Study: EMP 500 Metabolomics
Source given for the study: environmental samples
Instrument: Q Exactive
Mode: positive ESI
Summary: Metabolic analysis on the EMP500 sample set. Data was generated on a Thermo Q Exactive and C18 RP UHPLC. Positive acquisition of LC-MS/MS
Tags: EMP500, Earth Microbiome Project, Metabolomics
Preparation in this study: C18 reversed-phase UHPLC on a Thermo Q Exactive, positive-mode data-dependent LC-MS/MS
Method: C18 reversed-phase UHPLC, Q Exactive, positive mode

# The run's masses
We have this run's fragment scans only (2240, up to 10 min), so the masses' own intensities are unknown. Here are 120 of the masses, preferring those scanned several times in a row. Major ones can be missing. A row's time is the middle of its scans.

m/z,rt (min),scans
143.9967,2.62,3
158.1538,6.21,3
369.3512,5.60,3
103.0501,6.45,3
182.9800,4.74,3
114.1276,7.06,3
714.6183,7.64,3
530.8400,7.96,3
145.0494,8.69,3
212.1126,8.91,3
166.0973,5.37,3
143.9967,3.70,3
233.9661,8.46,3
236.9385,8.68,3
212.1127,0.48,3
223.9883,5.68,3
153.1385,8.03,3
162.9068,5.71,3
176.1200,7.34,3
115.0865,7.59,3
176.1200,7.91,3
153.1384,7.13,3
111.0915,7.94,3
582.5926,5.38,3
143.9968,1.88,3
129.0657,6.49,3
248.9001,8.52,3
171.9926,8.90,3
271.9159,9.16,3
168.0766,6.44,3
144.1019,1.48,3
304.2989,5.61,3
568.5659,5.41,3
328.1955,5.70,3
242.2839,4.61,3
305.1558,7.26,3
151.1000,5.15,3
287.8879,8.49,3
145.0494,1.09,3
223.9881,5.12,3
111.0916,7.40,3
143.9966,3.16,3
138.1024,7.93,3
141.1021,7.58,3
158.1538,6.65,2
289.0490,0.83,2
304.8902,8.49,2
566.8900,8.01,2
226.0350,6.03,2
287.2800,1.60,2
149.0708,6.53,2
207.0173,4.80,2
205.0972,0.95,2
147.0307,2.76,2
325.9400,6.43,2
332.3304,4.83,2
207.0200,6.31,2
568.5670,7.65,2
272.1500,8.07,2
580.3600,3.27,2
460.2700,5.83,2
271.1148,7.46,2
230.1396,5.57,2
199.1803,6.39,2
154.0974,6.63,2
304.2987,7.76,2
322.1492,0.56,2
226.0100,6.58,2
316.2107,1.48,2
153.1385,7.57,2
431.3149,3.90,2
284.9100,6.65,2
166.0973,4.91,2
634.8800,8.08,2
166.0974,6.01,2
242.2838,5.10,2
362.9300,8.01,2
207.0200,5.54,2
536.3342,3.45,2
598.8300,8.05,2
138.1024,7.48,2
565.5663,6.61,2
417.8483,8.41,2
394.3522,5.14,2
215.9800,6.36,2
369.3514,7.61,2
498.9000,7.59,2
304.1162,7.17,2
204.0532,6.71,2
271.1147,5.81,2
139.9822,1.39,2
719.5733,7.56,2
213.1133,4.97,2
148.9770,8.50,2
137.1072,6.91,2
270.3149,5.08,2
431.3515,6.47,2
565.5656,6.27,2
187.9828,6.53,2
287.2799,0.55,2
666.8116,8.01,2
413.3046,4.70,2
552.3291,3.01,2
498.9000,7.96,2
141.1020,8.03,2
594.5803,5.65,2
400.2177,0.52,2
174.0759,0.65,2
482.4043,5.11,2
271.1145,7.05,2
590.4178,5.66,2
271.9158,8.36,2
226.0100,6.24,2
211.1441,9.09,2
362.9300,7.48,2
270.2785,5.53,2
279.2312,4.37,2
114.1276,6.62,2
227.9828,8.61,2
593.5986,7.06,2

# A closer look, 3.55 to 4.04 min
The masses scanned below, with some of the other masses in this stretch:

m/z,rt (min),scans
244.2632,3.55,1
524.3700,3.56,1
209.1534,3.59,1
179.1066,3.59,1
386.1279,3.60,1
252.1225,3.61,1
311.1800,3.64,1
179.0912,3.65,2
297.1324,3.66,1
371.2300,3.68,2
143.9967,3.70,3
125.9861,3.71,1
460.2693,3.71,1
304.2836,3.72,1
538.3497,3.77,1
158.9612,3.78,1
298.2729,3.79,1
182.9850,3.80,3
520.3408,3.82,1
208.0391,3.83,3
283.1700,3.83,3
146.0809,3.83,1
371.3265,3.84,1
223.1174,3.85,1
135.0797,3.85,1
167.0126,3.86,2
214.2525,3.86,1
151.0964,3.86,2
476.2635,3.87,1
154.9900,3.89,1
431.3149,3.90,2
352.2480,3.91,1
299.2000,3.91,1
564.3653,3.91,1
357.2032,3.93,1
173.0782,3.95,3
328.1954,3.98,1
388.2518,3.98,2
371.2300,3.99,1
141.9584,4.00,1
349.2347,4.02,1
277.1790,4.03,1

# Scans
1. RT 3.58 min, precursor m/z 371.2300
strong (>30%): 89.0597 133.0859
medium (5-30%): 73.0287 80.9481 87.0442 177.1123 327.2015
Likely Octaethylene glycol, OCCOCCOCCOCCOCCOCCOCCOCCO or a close isomer (C16H34O9, [M+H]+). Confidence 0.77.
Structure candidates for C16H34O9 [M+H]+, most likely first:
Octaethylene glycol, OCCOCCOCCOCCOCCOCCOCCOCCO: 46%
something else: 54%
Fragment ions:
73.0287: C3H5O2+
87.0442: C4H7O2+
89.0597: C4H9O2+
133.0859: C6H13O3+
177.1123: C8H17O4+
327.2015: C14H31O8+

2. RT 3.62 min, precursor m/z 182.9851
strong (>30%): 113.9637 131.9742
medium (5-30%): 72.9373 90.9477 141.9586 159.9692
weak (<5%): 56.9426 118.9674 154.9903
Likely inorganic or metal-containing ion. Confidence 0.80.

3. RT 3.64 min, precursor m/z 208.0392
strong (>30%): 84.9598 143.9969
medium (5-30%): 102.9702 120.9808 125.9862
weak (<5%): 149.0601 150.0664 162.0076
Reads as calcium adduct ion (CaC7H10N3O2+). Confidence 0.80.

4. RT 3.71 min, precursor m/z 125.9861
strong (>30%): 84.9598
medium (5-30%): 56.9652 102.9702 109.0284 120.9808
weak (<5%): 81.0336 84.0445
Reads as calcium adduct ion (CaC3H4NO2+). Confidence 0.65.

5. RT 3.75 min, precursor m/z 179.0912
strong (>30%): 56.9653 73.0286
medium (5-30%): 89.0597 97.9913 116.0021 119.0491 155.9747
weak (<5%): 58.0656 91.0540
Ion formula probably C7H15O5+. Confidence 0.63.
Structure candidates for C7H14O5 [M+H]+, most likely first:
2-[2-(2-hydroxyethoxy)ethoxy]ethyl formate, O=COCCOCCOCCO: 40%
something else: 60%
Fragment ions:
73.0286: C3H5O2+
89.0597: C4H9O2+

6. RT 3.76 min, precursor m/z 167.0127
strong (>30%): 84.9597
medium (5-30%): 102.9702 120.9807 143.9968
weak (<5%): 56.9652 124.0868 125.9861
Likely inorganic or metal-containing ion. Confidence 0.80.

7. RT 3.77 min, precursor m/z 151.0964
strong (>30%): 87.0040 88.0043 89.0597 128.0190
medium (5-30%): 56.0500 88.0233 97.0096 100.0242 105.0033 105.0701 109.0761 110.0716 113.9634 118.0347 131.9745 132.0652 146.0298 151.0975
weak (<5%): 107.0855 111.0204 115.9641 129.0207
[M+H]+ of C6H14O4, probably Triethylene glycol, OCCOCCOCCO. Some main peaks are unassigned, so the spectrum may be mixed.

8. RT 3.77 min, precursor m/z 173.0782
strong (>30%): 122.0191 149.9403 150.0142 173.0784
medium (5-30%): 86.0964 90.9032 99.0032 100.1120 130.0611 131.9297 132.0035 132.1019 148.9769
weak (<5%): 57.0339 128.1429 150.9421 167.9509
Not annotated.

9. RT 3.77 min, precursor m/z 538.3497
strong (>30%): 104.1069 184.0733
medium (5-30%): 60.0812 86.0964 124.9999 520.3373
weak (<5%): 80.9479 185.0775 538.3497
[M+H]+ of LPC 18:1;O, C26H52NO8P. Confidence 0.91.
Fragment ions:
60.0812: C3H10N+
86.0964: C5H12N+
104.1069: C5H14NO+
124.9999: C2H6O4P+
184.0733: C5H15NO4P+
520.3373: C26H51NO7P+
538.3497: C26H53NO8P+ (precursor)

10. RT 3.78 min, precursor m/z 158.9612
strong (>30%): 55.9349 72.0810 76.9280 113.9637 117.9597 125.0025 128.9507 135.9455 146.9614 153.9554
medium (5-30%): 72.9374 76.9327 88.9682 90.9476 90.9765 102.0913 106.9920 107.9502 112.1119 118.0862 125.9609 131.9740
Likely inorganic or metal-containing ion. Confidence 0.80.

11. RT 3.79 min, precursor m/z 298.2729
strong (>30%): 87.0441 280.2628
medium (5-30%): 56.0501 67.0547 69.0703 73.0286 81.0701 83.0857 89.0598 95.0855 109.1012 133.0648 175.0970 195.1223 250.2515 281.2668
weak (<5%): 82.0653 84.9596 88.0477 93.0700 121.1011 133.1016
Ion formula probably C18H36NO2+. Confidence 0.79.
Fragment ions:
56.0501: C3H6N+
67.0547: C5H7+
69.0703: C5H9+
73.0286: C3H5O2+
81.0701: C6H9+
82.0653: C5H8N+
83.0857: C6H11+
87.0441: C4H7O2+
93.0700: C7H9+
95.0855: C7H11+
109.1012: C8H13+
121.1011: C9H13+
133.1016: C10H13+
250.2515: C17H32N+
280.2628: C18H34NO+

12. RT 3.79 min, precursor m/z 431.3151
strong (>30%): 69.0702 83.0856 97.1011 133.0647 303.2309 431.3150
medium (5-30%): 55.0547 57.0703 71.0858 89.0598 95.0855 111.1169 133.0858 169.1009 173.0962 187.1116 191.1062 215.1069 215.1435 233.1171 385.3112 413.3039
Composition C27H43O4+; not identified further. Confidence 0.96.
Fragment ions:
55.0547: C4H7+
57.0703: C4H9+
69.0702: C5H9+
71.0858: C5H11+
83.0856: C6H11+
95.0855: C7H11+
97.1011: C7H13+
111.1169: C8H15+
133.0647: C9H9O+
169.1009: C13H13+
173.0962: C12H13O+
187.1116: C13H15O+
191.1062: C12H15O2+
215.1069: C14H15O2+
215.1435: C15H19O+
233.1171: C14H17O3+
303.2309: C20H31O2+
385.3112: C26H41O2+
413.3039: C27H41O3+
431.3150: C27H43O4+ (precursor)

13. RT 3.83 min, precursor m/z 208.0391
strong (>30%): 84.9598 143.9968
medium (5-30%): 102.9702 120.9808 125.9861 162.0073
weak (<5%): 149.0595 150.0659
Reads as calcium adduct ion (CaC7H10N3O2+). Confidence 0.80.

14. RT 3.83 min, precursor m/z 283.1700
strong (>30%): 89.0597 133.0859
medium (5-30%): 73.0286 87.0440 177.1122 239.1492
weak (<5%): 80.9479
Fragments with one fitting formula: 133.0859 C6H13O3+, 89.0597 C4H9O2+, 87.0440 C4H7O2+, 73.0286 C3H5O2+.

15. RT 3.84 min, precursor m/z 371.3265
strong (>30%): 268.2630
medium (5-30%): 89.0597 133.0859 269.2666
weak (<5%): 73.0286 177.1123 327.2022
Composition C21H43N2O3+; not identified further. Confidence 0.99.
Fragment ions:
73.0286: C3H5O2+
268.2630: C17H34NO+

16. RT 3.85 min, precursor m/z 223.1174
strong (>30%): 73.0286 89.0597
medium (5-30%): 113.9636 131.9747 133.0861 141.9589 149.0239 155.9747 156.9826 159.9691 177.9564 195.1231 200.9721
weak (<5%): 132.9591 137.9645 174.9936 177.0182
Tentatively 2-[2-[2-(2-hydroxyethoxy)ethoxy]ethoxy]ethyl formate, O=COCCOCCOCCOCCO (C9H18O6, [M+H]+). Confidence 0.51.
Structure candidates for C9H18O6 [M+H]+, most likely first:
2-[2-[2-(2-hydroxyethoxy)ethoxy]ethoxy]ethyl formate, O=COCCOCCOCCOCCO: 51%
something else: 49%
Fragment ions:
73.0286: C3H5O2+
89.0597: C4H9O2+
133.0861: C6H13O3+
195.1231: C8H19O5+

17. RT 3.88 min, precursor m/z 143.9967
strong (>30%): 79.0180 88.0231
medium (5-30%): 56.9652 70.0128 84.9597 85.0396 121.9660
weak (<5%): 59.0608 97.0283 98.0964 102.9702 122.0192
Fragments with one fitting formula: 79.0180 C5H3O+.

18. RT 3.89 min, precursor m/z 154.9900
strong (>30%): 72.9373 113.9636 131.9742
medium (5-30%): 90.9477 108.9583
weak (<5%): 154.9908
Likely inorganic or metal-containing ion. Confidence 0.80.

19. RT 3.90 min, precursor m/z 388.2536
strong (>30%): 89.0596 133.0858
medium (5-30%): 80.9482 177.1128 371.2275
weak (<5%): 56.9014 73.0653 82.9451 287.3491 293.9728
[M+NH4]+ of C16H34O9, probably Octaethylene glycol, OCCOCCOCCOCCOCCOCCOCCOCCO. Confidence 0.89.
Structure candidates for C16H34O9 [M+NH4]+, most likely first:
Octaethylene glycol, OCCOCCOCCOCCOCCOCCOCCOCCO: 89%
something else: 11%
Fragment ions:
89.0596: C4H9O2+
133.0858: C6H13O3+
177.1128: C8H17O4+
371.2275: C16H35O9+

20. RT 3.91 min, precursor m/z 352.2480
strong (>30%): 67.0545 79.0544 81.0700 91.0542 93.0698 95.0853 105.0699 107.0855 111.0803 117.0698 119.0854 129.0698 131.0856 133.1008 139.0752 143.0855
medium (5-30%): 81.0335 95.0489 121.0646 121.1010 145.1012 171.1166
Likely formula C20H30O4 ([M+NH4]+, ion C20H34NO4+). Confidence 0.97.
Fragment ions:
67.0545: C5H7+
79.0544: C6H7+
81.0335: C5H5O+
81.0700: C6H9+
91.0542: C7H7+
93.0698: C7H9+
95.0489: C6H7O+
95.0853: C7H11+
105.0699: C8H9+
107.0855: C8H11+
111.0803: C7H11O+
117.0698: C9H9+
119.0854: C9H11+
121.0646: C8H9O+
121.1010: C9H13+
129.0698: C10H9+
131.0856: C10H11+
133.1008: C10H13+
139.0752: C8H11O2+
143.0855: C11H11+
145.1012: C11H13+
171.1166: C13H15+

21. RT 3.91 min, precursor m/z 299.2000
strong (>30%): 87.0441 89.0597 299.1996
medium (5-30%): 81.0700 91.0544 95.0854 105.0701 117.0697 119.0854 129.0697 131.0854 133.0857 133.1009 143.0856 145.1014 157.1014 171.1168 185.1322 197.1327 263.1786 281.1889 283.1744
Composition C20H27O2+; not identified further. Confidence 1.00.
Fragment ions:
81.0700: C6H9+
87.0441: C4H7O2+
91.0544: C7H7+
95.0854: C7H11+
105.0701: C8H9+
117.0697: C9H9+
119.0854: C9H11+
129.0697: C10H9+
131.0854: C10H11+
133.1009: C10H13+
143.0856: C11H11+
145.1014: C11H13+
157.1014: C12H13+
171.1168: C13H15+
185.1322: C14H17+
197.1327: C15H17+
263.1786: C20H23+
281.1889: C20H25O+
299.1996: C20H27O2+ (precursor)

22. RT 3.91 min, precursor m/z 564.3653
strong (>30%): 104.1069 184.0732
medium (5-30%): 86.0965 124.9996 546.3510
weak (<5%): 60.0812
[M+H]+ of PC 20:1, C28H54NO8P. Confidence 0.96.
Fragment ions:
86.0965: C5H12N+
104.1069: C5H14NO+
124.9996: C2H6O4P+
184.0732: C5H15NO4P+

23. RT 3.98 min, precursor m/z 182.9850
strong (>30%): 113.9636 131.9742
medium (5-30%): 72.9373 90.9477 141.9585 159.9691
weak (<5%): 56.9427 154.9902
Likely inorganic or metal-containing ion. Confidence 0.80.

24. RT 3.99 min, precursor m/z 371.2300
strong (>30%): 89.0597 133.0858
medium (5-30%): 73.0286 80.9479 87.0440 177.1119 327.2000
Likely Octaethylene glycol, OCCOCCOCCOCCOCCOCCOCCOCCO or a close isomer (C16H34O9, [M+H]+). Confidence 0.77.
Structure candidates for C16H34O9 [M+H]+, most likely first:
Octaethylene glycol, OCCOCCOCCOCCOCCOCCOCCOCCO: 46%
something else: 54%
Fragment ions:
73.0286: C3H5O2+
87.0440: C4H7O2+
89.0597: C4H9O2+
133.0858: C6H13O3+
177.1119: C8H17O4+
327.2000: C14H31O8+

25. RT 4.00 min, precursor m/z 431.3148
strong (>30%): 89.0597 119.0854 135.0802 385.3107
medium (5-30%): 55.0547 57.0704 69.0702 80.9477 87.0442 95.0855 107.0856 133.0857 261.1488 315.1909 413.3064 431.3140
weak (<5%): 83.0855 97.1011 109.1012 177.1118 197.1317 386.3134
Likely formula C27H42O4 ([M+H]+, ion C27H43O4+). Confidence 0.70.
Structure candidates for C27H42O4 [M+H]+, most likely first:
3beta,5alpha,9alpha-trihydroxycholesta-7,14-dien-6-one, CC(C)CCCC(C)C1CC=C2C3=CC(=O)C4(O)CC(O)CCC4(C)C3(O)CCC21C: 6%
Cc1cc(CCCCCC(C)(C)C(=O)O)c(CCCCCC2(C(=O)O)CC2)c(C)c1C: 3%
Cc1cc(CCCCCC2(C(=O)O)CC2)c(CCCCCC(C)(C)C(=O)O)c(C)c1C: 3%
something else: 88%
Fragment ions:
55.0547: C4H7+
57.0704: C4H9+
69.0702: C5H9+
83.0855: C6H11+
87.0442: C4H7O2+
95.0855: C7H11+
97.1011: C7H13+
107.0856: C8H11+
109.1012: C8H13+
119.0854: C9H11+
135.0802: C9H11O+
197.1317: C15H17+
261.1488: C16H21O3+
385.3107: C26H41O2+
413.3064: C27H41O3+
431.3140: C27H43O4+ (precursor)

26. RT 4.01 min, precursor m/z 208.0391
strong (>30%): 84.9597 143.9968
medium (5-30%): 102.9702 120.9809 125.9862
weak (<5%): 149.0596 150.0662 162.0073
Reads as calcium adduct ion (CaC7H10N3O2+). Confidence 0.80.

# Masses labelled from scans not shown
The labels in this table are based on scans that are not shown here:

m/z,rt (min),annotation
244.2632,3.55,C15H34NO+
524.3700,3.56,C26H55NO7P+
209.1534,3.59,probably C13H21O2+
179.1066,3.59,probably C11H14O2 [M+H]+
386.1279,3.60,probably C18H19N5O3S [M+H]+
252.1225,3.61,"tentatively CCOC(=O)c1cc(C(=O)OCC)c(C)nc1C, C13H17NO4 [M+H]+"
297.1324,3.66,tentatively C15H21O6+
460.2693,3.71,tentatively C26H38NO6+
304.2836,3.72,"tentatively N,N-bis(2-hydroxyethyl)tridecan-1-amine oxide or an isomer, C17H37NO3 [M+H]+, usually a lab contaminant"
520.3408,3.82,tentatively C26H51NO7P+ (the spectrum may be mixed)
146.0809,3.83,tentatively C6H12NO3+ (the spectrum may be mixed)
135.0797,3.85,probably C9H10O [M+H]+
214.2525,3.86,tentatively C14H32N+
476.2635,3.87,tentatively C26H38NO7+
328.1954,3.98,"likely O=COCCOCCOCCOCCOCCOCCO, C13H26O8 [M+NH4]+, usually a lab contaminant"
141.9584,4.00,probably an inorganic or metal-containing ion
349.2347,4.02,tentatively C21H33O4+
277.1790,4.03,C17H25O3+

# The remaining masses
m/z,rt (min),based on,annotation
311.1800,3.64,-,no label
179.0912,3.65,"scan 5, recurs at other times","tentatively C7H15O5+ (perhaps background, or a peak's tail)"
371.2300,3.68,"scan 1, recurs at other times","likely Octaethylene glycol or an isomer, C16H34O9 [M+H]+, usually a lab contaminant (perhaps background, or a peak's tail)"
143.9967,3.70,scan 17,no label
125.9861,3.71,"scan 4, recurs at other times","probably a calcium adduct ion (perhaps background, or a peak's tail)"
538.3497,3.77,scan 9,"LPC 18:1;O, C26H52NO8P [M+H]+"
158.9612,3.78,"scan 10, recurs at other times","probably an inorganic or metal-containing ion (perhaps background, or a peak's tail)"
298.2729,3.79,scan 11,tentatively C18H36NO2+
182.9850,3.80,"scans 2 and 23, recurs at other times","probably an inorganic or metal-containing ion (perhaps background, or a peak's tail)"
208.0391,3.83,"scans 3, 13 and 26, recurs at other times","probably a calcium adduct ion (perhaps background, or a peak's tail)"
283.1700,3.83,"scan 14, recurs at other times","no label (perhaps background, or a peak's tail)"
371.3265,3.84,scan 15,C21H43N2O3+
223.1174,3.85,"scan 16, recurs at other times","tentatively 2-[2-[2-(2-hydroxyethoxy)ethoxy]ethoxy]ethyl formate, C9H18O6 [M+H]+, usually a lab contaminant (perhaps background, or a peak's tail)"
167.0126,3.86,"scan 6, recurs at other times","probably an inorganic or metal-containing ion (perhaps background, or a peak's tail)"
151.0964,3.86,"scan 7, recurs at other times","likely Triethylene glycol, C6H14O4 [M+H]+ (the spectrum may be mixed), usually a lab contaminant (perhaps background, or a peak's tail)"
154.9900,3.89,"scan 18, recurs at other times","probably an inorganic or metal-containing ion (perhaps background, or a peak's tail)"
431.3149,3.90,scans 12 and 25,probably C27H42O4 [M+H]+
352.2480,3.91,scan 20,probably C20H30O4 [M+NH4]+
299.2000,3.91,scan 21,C20H27O2+
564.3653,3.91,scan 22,"PC 20:1, C28H54NO8P [M+H]+"
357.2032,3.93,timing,probably [M+Na]+ of the molecule that gives 352.2480 (C20H30O4)
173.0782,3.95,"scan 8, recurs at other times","no label (perhaps background, or a peak's tail)"
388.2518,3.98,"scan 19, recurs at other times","likely Octaethylene glycol, C16H34O9 [M+NH4]+, usually a lab contaminant (perhaps background, or a peak's tail)"
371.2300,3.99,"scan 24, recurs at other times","likely Octaethylene glycol or an isomer, C16H34O9 [M+H]+, usually a lab contaminant (perhaps background, or a peak's tail)"

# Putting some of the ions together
- At 3.91 min, 2 masses probably come from one molecule, C20H30O4: 352.2480 [M+NH4]+ and 357.2032 [M+Na]+.